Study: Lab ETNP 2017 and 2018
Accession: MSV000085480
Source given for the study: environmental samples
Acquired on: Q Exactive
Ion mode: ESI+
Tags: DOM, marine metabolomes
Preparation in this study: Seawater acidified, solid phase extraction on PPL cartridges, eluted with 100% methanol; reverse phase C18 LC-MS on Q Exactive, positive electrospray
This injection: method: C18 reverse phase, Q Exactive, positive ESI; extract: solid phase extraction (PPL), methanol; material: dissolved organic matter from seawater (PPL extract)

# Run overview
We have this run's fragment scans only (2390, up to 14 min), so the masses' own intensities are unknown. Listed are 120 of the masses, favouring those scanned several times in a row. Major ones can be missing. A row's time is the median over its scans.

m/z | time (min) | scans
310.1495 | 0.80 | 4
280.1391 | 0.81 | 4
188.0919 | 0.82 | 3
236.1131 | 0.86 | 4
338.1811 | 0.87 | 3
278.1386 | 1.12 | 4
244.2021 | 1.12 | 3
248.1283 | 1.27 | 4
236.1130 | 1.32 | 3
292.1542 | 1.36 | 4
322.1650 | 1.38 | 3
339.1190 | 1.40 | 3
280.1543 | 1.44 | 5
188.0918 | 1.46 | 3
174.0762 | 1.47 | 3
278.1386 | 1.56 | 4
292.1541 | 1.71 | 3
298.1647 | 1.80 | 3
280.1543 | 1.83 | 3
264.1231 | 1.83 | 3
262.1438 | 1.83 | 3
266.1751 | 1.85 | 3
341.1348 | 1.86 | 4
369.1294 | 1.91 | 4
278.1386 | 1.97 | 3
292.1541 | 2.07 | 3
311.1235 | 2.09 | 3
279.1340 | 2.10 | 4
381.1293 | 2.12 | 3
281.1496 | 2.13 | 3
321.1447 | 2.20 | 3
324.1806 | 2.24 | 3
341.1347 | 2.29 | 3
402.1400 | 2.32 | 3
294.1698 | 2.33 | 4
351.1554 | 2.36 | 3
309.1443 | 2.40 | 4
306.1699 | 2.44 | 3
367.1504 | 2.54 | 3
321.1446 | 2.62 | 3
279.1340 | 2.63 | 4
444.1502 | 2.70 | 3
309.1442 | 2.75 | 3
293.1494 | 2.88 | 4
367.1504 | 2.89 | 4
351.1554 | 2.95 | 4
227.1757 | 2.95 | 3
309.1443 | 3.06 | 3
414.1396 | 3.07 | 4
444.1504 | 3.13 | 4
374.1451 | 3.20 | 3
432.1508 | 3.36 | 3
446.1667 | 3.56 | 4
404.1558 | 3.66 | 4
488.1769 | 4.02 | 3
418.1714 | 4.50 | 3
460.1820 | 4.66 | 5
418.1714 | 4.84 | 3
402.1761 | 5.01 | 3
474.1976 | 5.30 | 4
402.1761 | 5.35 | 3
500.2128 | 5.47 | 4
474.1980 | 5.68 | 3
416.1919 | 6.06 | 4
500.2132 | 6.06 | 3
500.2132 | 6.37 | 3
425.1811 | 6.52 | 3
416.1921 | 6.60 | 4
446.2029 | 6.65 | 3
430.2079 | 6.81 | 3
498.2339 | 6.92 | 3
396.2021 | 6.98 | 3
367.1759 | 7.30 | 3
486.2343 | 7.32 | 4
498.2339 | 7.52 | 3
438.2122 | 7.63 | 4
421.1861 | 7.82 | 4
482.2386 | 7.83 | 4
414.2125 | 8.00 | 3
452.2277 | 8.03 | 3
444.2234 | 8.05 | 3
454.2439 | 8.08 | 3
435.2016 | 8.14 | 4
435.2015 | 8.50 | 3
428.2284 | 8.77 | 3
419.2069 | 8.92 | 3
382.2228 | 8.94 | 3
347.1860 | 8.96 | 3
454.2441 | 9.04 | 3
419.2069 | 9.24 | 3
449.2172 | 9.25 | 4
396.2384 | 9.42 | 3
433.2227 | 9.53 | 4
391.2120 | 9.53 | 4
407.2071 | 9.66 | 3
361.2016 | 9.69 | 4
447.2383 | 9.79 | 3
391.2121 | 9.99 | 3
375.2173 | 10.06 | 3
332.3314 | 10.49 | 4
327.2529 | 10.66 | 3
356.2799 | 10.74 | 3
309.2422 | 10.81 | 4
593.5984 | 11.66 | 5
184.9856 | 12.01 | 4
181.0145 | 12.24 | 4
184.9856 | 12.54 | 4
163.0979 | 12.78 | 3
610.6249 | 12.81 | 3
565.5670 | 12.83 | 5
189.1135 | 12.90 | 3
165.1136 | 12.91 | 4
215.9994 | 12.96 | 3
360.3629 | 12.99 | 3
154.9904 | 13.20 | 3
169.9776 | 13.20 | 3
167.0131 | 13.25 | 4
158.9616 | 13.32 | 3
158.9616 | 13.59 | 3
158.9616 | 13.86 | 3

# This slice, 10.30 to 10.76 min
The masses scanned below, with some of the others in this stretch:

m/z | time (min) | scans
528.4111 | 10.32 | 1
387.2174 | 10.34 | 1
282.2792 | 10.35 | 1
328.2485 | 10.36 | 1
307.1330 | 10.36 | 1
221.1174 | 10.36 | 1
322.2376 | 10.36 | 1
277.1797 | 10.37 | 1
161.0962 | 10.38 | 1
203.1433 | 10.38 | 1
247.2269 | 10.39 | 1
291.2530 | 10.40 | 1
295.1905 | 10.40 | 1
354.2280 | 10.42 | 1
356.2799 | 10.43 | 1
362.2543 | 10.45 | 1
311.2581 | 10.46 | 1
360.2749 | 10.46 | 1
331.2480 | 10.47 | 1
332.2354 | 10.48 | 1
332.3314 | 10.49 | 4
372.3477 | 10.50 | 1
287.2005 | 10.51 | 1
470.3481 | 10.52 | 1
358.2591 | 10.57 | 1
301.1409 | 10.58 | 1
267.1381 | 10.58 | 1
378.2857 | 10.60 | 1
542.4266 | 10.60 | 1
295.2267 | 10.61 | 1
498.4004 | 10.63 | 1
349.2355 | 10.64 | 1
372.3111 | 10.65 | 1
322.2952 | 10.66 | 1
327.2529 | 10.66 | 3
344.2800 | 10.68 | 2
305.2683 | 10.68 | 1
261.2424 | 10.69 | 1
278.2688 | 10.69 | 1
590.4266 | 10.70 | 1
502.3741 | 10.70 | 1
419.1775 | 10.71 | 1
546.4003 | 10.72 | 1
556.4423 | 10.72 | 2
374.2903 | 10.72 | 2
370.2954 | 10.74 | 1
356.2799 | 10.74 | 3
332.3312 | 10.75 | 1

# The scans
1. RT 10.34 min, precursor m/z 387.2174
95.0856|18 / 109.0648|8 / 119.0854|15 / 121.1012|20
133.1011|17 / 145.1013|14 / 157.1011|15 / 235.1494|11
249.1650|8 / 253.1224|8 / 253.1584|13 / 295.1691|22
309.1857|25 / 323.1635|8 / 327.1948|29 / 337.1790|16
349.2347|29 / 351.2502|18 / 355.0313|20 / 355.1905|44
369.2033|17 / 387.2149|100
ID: The ion is C23H31O5+. Estimated probability 0.92.
Peaks: 95.0856 C7H11+ | 109.0648 C7H9O+ | 119.0854 C9H11+ | 121.1012 C9H13+ | 133.1011 C10H13+ | 145.1013 C11H13+ | 157.1011 C12H13+ | 249.1650 C19H21+ | 253.1224 C17H17O2+ | 253.1584 C18H21O+ | 295.1691 C20H23O2+ (C3H8O3 lost) | 309.1857 C21H25O2+ (C2H6O3 lost) | 323.1635 C21H23O3+ | 327.1948 C21H27O3+ (C2H4O2 lost) | 337.1790 C22H25O3+ | 355.1905 C22H27O4+ (CH4O lost) | 387.2149 C23H31O5+ precursor

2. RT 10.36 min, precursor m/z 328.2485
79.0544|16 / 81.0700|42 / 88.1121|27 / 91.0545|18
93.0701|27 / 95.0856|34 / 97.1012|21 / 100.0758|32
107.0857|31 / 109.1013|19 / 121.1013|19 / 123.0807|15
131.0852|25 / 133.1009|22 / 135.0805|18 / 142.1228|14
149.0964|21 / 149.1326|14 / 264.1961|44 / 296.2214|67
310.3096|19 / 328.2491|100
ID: The ion is C18H34NO4+. Estimated probability 1.00.
Peaks: 79.0544 C6H7+ | 81.0700 C6H9+ | 88.1121 C5H14N+ | 91.0545 C7H7+ | 93.0701 C7H9+ | 95.0856 C7H11+ | 97.1012 C7H13+ | 100.0758 C5H10NO+ | 107.0857 C8H11+ | 109.1013 C8H13+ | 121.1013 C9H13+ | 123.0807 C8H11O+ | 131.0852 C10H11+ | 133.1009 C10H13+ | 135.0805 C9H11O+ | 142.1228 C8H16NO+ | 149.0964 C10H13O+ | 149.1326 C11H17+ | 264.1961 C16H26NO2+ | 296.2214 C17H30NO3+ (CH4O lost) | 328.2491 C18H34NO4+ precursor

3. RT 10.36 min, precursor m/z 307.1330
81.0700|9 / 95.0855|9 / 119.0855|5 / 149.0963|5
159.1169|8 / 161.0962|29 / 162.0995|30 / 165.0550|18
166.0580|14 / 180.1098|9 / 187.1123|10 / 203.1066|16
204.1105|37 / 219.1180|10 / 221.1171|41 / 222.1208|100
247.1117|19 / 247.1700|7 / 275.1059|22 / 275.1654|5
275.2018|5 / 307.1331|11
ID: Best ion formula, uncertain: C20H19O3+. A better scan would help confirm this.

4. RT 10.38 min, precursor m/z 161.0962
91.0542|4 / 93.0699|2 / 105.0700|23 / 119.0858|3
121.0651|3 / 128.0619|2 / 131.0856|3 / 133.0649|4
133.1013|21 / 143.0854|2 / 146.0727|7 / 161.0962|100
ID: The ion is C11H13O+. Estimated probability 1.00.
Peaks: 91.0542 C7H7+ (C4H6O lost) | 93.0699 C7H9+ (C4H4O lost) | 105.0700 C8H9+ (C3H4O lost) | 119.0858 C9H11+ (C2H2O lost) | 121.0651 C8H9O+ (C3H4 lost) | 131.0856 C10H11+ (CH2O lost) | 133.0649 C9H9O+ (C2H4 lost) | 133.1013 C10H13+ (CO lost) | 143.0854 C11H11+ (H2O lost) | 146.0727 C10H10O+• | 161.0962 C11H13O+ precursor

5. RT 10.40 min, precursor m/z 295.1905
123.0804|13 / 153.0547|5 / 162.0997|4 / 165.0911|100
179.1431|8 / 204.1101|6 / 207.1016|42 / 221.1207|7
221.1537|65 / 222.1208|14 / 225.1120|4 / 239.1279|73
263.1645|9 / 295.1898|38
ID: C17H27O4+; most likely C17H26O4 as [M+H]+. No structure assigned. Estimated probability 0.93.
Peaks: 123.0804 C8H11O+ | 153.0547 C8H9O3+ | 165.0911 C10H13O2+ | 179.1431 C12H19O+ | 207.1016 C12H15O3+ (C5H12O lost) | 221.1537 C14H21O2+ (C3H6O2 lost) | 225.1120 C12H17O4+ (C5H10 lost) | 239.1279 C13H19O4+ (C4H8 lost) | 263.1645 C16H23O3+ (CH4O lost) | 295.1898 C17H27O4+ precursor

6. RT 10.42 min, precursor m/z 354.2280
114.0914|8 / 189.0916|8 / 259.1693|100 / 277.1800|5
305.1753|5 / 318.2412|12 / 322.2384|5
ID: The ion is C19H32NO5+. Estimated probability 1.00.
Peaks: 189.0916 C12H13O2+ | 259.1693 C17H23O2+ | 277.1800 C17H25O3+ (C2H7NO2 lost) | 305.1753 C18H25O4+

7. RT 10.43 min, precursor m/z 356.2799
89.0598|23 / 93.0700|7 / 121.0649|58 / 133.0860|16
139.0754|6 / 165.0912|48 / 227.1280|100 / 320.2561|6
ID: The ion is C20H38NO4+. Estimated probability 1.00.
Peaks: 93.0700 C7H9+ | 121.0649 C8H9O+ | 139.0754 C8H11O2+ | 165.0912 C10H13O2+ | 227.1280 C12H19O4+

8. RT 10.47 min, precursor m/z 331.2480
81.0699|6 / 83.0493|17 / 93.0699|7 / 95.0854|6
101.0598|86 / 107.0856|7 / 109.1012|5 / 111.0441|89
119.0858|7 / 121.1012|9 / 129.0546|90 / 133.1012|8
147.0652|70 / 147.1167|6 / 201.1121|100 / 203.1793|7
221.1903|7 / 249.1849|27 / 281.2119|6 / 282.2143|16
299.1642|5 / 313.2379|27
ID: C18H35O5+; most likely C18H34O5 as [M+H]+. No structure assigned. Estimated probability 0.99.
Peaks: 81.0699 C6H9+ | 83.0493 C5H7O+ | 93.0699 C7H9+ | 95.0854 C7H11+ | 101.0598 C5H9O2+ | 107.0856 C8H11+ | 109.1012 C8H13+ | 111.0441 C6H7O2+ | 119.0858 C9H11+ | 121.1012 C9H13+ | 129.0546 C6H9O3+ | 133.1012 C10H13+ | 147.0652 C6H11O4+ | 147.1167 C11H15+ | 201.1121 C10H17O4+ | 203.1793 C15H23+ | 221.1903 C15H25O+ | 249.1849 C16H25O2+ | 281.2119 C17H29O3+ | 313.2379 C18H33O4+ (H2O lost)

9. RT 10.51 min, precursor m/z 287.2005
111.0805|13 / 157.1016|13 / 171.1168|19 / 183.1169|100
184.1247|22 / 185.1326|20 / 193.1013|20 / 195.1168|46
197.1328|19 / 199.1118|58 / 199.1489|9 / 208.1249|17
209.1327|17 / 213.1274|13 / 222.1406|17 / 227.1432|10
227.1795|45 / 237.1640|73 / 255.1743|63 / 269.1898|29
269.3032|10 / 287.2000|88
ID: The ion is C19H27O2+. Estimated probability 1.00.
Peaks: 111.0805 C7H11O+ | 157.1016 C12H13+ | 171.1168 C13H15+ | 183.1169 C14H15+ | 184.1247 C14H16+• | 185.1326 C14H17+ | 197.1328 C15H17+ (C4H10O2 lost) | 199.1118 C14H15O+ (C5H12O lost) | 199.1489 C15H19+ (C4H8O2 lost) | 208.1249 C16H16+• | 209.1327 C16H17+ | 213.1274 C15H17O+ (C4H10O lost) | 222.1406 C17H18+• | 227.1432 C16H19O+ (C3H8O lost) | 227.1795 C17H23+ (C2H4O2 lost) | 237.1640 C18H21+ | 255.1743 C18H23O+ (CH4O lost) | 269.1898 C19H25O+ (H2O lost) | 287.2000 C19H27O2+ precursor

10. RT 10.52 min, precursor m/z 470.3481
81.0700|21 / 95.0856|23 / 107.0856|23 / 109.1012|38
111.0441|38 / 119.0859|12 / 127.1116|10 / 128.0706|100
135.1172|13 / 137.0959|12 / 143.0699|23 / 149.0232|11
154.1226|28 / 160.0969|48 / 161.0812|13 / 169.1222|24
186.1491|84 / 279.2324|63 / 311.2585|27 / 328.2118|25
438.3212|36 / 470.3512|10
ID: The ion is C26H48NO6+. Estimated probability 0.97.
Peaks: 81.0700 C6H9+ | 95.0856 C7H11+ | 107.0856 C8H11+ | 109.1012 C8H13+ | 111.0441 C6H7O2+ | 119.0859 C9H11+ | 127.1116 C8H15O+ | 128.0706 C6H10NO2+ | 135.1172 C10H15+ | 137.0959 C9H13O+ | 143.0699 C7H11O3+ | 149.0232 C8H5O3+ | 154.1226 C9H16NO+ | 160.0969 C7H14NO3+ | 161.0812 C7H13O4+ | 169.1222 C10H17O2+ | 186.1491 C10H20NO2+ | 279.2324 C18H31O2+ | 311.2585 C19H35O3+ | 328.2118 C17H30NO5+ | 438.3212 C25H44NO5+ (CH4O lost) | 470.3512 C26H48NO6+ precursor

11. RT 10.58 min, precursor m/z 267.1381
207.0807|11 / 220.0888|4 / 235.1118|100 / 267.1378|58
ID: The ion is C18H19O2+. Estimated probability 0.99.
Peaks: 207.0807 C15H11O+ (C3H8O lost) | 235.1118 C17H15O+ (CH4O lost) | 267.1378 C18H19O2+ precursor

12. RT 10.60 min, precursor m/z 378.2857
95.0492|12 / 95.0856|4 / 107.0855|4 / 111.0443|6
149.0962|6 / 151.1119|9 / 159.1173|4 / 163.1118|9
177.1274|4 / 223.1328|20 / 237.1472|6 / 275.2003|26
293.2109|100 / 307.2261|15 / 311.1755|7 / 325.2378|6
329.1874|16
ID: C19H40NO6+; most likely C19H36O6 as [M+NH4]+. No structure assigned. Estimated probability 0.98. Likely class: Fatty Acyls.
Peaks: 95.0492 C6H7O+ | 95.0856 C7H11+ | 107.0855 C8H11+ | 111.0443 C6H7O2+ | 149.0962 C10H13O+ | 151.1119 C10H15O+ | 159.1173 C12H15+ | 163.1118 C11H15O+ | 177.1274 C12H17O+ | 275.2003 C18H27O2+ | 293.2109 C18H29O3+ | 307.2261 C19H31O3+ | 325.2378 C19H33O4+ (2 H2O + NH3 lost)

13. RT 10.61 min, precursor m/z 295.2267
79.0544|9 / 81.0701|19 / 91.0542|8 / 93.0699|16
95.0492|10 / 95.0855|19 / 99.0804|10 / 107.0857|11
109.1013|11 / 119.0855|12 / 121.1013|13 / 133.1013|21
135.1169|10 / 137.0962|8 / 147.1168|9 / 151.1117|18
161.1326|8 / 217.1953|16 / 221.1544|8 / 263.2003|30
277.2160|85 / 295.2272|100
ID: The ion is C18H31O3+. Estimated probability 1.00.
Peaks: 79.0544 C6H7+ | 81.0701 C6H9+ | 91.0542 C7H7+ | 93.0699 C7H9+ | 95.0492 C6H7O+ | 95.0855 C7H11+ | 99.0804 C6H11O+ | 107.0857 C8H11+ | 109.1013 C8H13+ | 119.0855 C9H11+ | 121.1013 C9H13+ | 133.1013 C10H13+ | 135.1169 C10H15+ | 137.0962 C9H13O+ | 147.1168 C11H15+ | 151.1117 C10H15O+ | 161.1326 C12H17+ | 217.1953 C16H25+ (C2H6O3 lost) | 221.1544 C14H21O2+ (C4H10O lost) | 263.2003 C17H27O2+ (CH4O lost) | 277.2160 C18H29O2+ (H2O lost) | 295.2272 C18H31O3+ precursor

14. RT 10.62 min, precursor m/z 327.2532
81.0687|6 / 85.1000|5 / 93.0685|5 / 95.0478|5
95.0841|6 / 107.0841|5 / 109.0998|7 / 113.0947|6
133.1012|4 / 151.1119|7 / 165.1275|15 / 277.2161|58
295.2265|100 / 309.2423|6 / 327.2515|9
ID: C19H35O4+; most likely C19H34O4 as [M+H]+. No structure assigned. Estimated probability 0.99.
Chance of each structure for C19H34O4 [M+H]+: methyl 9,12-dioxooctadecanoate, CCCCCCC(=O)CCC(=O)CCCCCCCC(=O)OC 22% | methyl 8,11-dioxooctadecanoate, CCCCCCCC(=O)CCC(=O)CCCCCCC(=O)OC 3% | something else 75%
Peaks: 133.1012 C10H13+ | 151.1119 C10H15O+ | 165.1275 C11H17O+ | 277.2161 C18H29O2+ | 295.2265 C18H31O3+ (CH4O lost) | 309.2423 C19H33O3+ (H2O lost) | 327.2515 C19H35O4+ precursor

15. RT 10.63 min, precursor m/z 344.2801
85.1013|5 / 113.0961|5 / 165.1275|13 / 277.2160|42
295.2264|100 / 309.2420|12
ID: Elutes with scan 14, and the two masses fit one molecule, C19H34O4, as [M+H]+ there and [M+NH4]+ here. That would make the ion C19H38NO4+.
Peaks: 85.1013 C6H13+ | 113.0961 C7H13O+ | 165.1275 C11H17O+ | 277.2160 C18H29O2+ | 295.2264 C18H31O3+ | 309.2420 C19H33O3+ (H2O + NH3 lost)

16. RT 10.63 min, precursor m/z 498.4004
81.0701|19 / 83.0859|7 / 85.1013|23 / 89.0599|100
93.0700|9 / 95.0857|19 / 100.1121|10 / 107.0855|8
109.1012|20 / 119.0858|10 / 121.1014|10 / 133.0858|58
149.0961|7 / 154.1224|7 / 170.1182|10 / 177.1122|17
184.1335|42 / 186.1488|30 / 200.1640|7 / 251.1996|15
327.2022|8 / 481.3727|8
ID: The ion is C25H56NO8+. Estimated probability 1.00.
Peaks: 81.0701 C6H9+ | 83.0859 C6H11+ | 85.1013 C6H13+ | 89.0599 C4H9O2+ | 93.0700 C7H9+ | 95.0857 C7H11+ | 107.0855 C8H11+ | 109.1012 C8H13+ | 119.0858 C9H11+ | 121.1014 C9H13+ | 133.0858 C6H13O3+ | 149.0961 C10H13O+ | 154.1224 C9H16NO+ | 170.1182 C9H16NO2+ | 177.1122 C8H17O4+ | 184.1335 C10H18NO2+ | 186.1488 C10H20NO2+ | 200.1640 C11H22NO2+ | 251.1996 C16H27O2+ | 327.2022 C14H31O8+ | 481.3727 C25H53O8+ (NH3 lost)

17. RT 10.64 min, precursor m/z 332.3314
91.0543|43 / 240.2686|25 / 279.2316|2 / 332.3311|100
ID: The ion is C23H42N+. Estimated probability 1.00.
Peaks: 91.0543 C7H7+ | 240.2686 C16H34N+ (C7H8 lost) | 332.3311 C23H42N+ precursor

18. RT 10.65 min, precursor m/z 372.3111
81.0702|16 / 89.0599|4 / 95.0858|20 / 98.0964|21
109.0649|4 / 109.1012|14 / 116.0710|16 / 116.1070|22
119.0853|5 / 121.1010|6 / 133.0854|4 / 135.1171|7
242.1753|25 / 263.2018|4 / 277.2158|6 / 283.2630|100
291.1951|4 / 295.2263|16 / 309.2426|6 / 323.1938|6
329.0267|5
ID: Best ion formula, uncertain: C21H42NO4+. Estimated probability 0.83.
Peaks: 81.0702 C6H9+ | 95.0858 C7H11+ | 98.0964 C6H12N+ | 109.0649 C7H9O+ | 109.1012 C8H13+ | 116.0710 C5H10NO2+ | 116.1070 C6H14NO+ | 119.0853 C9H11+ | 121.1010 C9H13+ | 135.1171 C10H15+ | 242.1753 C13H24NO3+ | 277.2158 C18H29O2+ | 283.2630 C18H35O2+ (C3H7NO2 lost) | 295.2263 C18H31O3+ | 309.2426 C19H33O3+

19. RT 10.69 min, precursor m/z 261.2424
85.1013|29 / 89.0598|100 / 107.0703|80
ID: [M+H]+ of C15H32O3; probably 2-(2-undecoxyethoxy)ethanol, CCCCCCCCCCCOCCOCCO or a near isomer. Estimated probability 0.72.
Peaks: 85.1013 C6H13+ | 107.0703 C4H11O3+

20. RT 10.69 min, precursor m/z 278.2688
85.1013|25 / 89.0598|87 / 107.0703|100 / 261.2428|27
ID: Comes out with scan 19, and the two masses fit one molecule, C15H32O3, as [M+H]+ there and [M+NH4]+ here. So this ion is probably C15H36NO3+.
Chance of each structure for C15H32O3 [M+NH4]+: 2-(2-undecoxyethoxy)ethanol, CCCCCCCCCCCOCCOCCO 40% | 2-[2-(9-methyldecoxy)ethoxy]ethanol, CC(C)CCCCCCCCOCCOCCO 5% | something else 55%
Peaks: 85.1013 C6H13+ | 107.0703 C4H11O3+ | 261.2428 C15H33O3+ (NH3 lost)

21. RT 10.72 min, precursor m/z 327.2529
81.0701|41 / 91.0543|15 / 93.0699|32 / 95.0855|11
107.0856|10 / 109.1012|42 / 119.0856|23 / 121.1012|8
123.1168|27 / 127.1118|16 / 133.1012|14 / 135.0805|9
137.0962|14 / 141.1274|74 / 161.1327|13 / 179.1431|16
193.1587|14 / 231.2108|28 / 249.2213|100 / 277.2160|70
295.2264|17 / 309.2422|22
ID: C19H35O4+; most likely C19H34O4 as [M+H]+. No structure assigned. Estimated probability 0.99.
Peaks: 81.0701 C6H9+ | 91.0543 C7H7+ | 93.0699 C7H9+ | 95.0855 C7H11+ | 107.0856 C8H11+ | 109.1012 C8H13+ | 119.0856 C9H11+ | 121.1012 C9H13+ | 123.1168 C9H15+ | 127.1118 C8H15O+ | 133.1012 C10H13+ | 135.0805 C9H11O+ | 137.0962 C9H13O+ | 141.1274 C9H17O+ | 161.1327 C12H17+ | 179.1431 C12H19O+ | 193.1587 C13H21O+ | 231.2108 C17H27+ | 249.2213 C17H29O+ (C2H6O3 lost) | 277.2160 C18H29O2+ | 295.2264 C18H31O3+ (CH4O lost) | 309.2422 C19H33O3+ (H2O lost)

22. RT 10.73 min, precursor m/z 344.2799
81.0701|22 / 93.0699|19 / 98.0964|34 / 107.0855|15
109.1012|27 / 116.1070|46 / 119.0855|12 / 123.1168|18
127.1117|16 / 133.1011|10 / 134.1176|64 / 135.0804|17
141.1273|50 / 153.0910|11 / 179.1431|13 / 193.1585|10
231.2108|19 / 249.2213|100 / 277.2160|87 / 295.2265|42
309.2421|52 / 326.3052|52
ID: Elutes with scan 14, and the two masses fit one molecule, C19H34O4, as [M+H]+ there and [M+NH4]+ here. The ion is then C19H38NO4+.
Peaks: 81.0701 C6H9+ | 93.0699 C7H9+ | 107.0855 C8H11+ | 109.1012 C8H13+ | 119.0855 C9H11+ | 123.1168 C9H15+ | 127.1117 C8H15O+ | 133.1011 C10H13+ | 135.0804 C9H11O+ | 141.1273 C9H17O+ | 153.0910 C9H13O2+ | 179.1431 C12H19O+ | 231.2108 C17H27+ | 249.2213 C17H29O+ | 277.2160 C18H29O2+ | 295.2265 C18H31O3+ | 309.2421 C19H33O3+ (H2O + NH3 lost)

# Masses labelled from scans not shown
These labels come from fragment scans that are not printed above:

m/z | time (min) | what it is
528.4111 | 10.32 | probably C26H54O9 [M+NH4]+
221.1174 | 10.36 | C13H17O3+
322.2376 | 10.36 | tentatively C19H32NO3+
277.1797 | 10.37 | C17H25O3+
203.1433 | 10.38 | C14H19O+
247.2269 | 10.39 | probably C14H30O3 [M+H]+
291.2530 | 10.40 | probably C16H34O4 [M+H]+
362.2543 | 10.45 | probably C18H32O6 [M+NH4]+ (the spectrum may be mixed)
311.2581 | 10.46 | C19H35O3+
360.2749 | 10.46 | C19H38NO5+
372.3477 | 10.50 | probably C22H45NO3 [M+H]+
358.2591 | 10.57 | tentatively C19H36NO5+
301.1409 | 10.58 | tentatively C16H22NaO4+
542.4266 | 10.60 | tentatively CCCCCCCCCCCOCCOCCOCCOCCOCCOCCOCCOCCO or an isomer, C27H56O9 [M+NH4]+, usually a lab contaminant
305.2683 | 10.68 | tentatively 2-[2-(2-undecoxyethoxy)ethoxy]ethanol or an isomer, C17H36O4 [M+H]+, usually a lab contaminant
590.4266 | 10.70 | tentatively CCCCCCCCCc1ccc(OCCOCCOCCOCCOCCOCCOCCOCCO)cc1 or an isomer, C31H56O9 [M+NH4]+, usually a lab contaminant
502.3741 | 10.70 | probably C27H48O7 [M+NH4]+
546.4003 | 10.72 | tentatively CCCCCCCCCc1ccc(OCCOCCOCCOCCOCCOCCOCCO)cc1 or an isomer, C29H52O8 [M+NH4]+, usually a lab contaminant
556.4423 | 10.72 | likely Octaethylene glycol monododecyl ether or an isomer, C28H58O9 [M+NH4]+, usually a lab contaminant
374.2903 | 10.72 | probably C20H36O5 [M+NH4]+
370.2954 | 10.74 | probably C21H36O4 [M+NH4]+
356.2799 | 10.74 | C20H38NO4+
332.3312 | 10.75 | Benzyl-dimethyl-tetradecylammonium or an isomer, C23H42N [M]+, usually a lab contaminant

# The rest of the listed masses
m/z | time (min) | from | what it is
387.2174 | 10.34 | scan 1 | C23H31O5+
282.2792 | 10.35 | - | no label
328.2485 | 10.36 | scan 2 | C18H34NO4+
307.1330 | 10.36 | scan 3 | tentatively C20H19O3+
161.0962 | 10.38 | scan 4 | C11H13O+
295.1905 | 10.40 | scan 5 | probably C17H26O4 [M+H]+
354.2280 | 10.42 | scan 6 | C19H32NO5+
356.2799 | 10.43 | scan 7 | C20H38NO4+
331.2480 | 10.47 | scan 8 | probably C18H34O5 [M+H]+
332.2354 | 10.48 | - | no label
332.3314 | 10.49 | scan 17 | C23H42N+
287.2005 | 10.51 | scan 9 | C19H27O2+
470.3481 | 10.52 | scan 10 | C26H48NO6+
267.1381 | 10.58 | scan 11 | C18H19O2+
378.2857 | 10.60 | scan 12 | probably C19H36O6 [M+NH4]+
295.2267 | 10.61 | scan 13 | C18H31O3+
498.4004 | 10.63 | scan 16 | C25H56NO8+
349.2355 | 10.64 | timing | probably [M+Na]+ of the molecule that gives 327.2529 (C19H34O4)
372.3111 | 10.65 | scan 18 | tentatively C21H42NO4+
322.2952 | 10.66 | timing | probably [M+NH4]+ of the molecule that gives 305.2683 (tentatively 2-[2-(2-undecoxyethoxy)ethoxy]ethanol or an isomer), usually a lab contaminant
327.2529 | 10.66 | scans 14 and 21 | probably C19H34O4 [M+H]+
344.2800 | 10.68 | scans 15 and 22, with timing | probably [M+NH4]+ of the molecule that gives 327.2529 (C19H34O4)
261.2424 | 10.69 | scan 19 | likely 2-(2-undecoxyethoxy)ethanol or an isomer, C15H32O3 [M+H]+, usually a lab contaminant
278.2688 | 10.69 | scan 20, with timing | probably [M+NH4]+ of the molecule that gives 261.2424 (likely 2-(2-undecoxyethoxy)ethanol or an isomer), usually a lab contaminant
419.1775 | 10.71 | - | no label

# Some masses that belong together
- At 10.66 min, 3 masses probably come from one molecule, C19H34O4: 327.2529 [M+H]+, 349.2355 [M+Na]+ and 344.2800 [M+NH4]+.
- At 10.68 min, 2 masses probably come from one molecule, tentatively 2-[2-(2-undecoxyethoxy)ethoxy]ethanol or an isomer (C17H36O4), usually a lab contaminant: 305.2683 [M+H]+ and 322.2952 [M+NH4]+.
- At 10.69 min, 2 masses probably come from one molecule, likely 2-(2-undecoxyethoxy)ethanol or an isomer (C15H32O3), usually a lab contaminant: 261.2424 [M+H]+ and 278.2688 [M+NH4]+.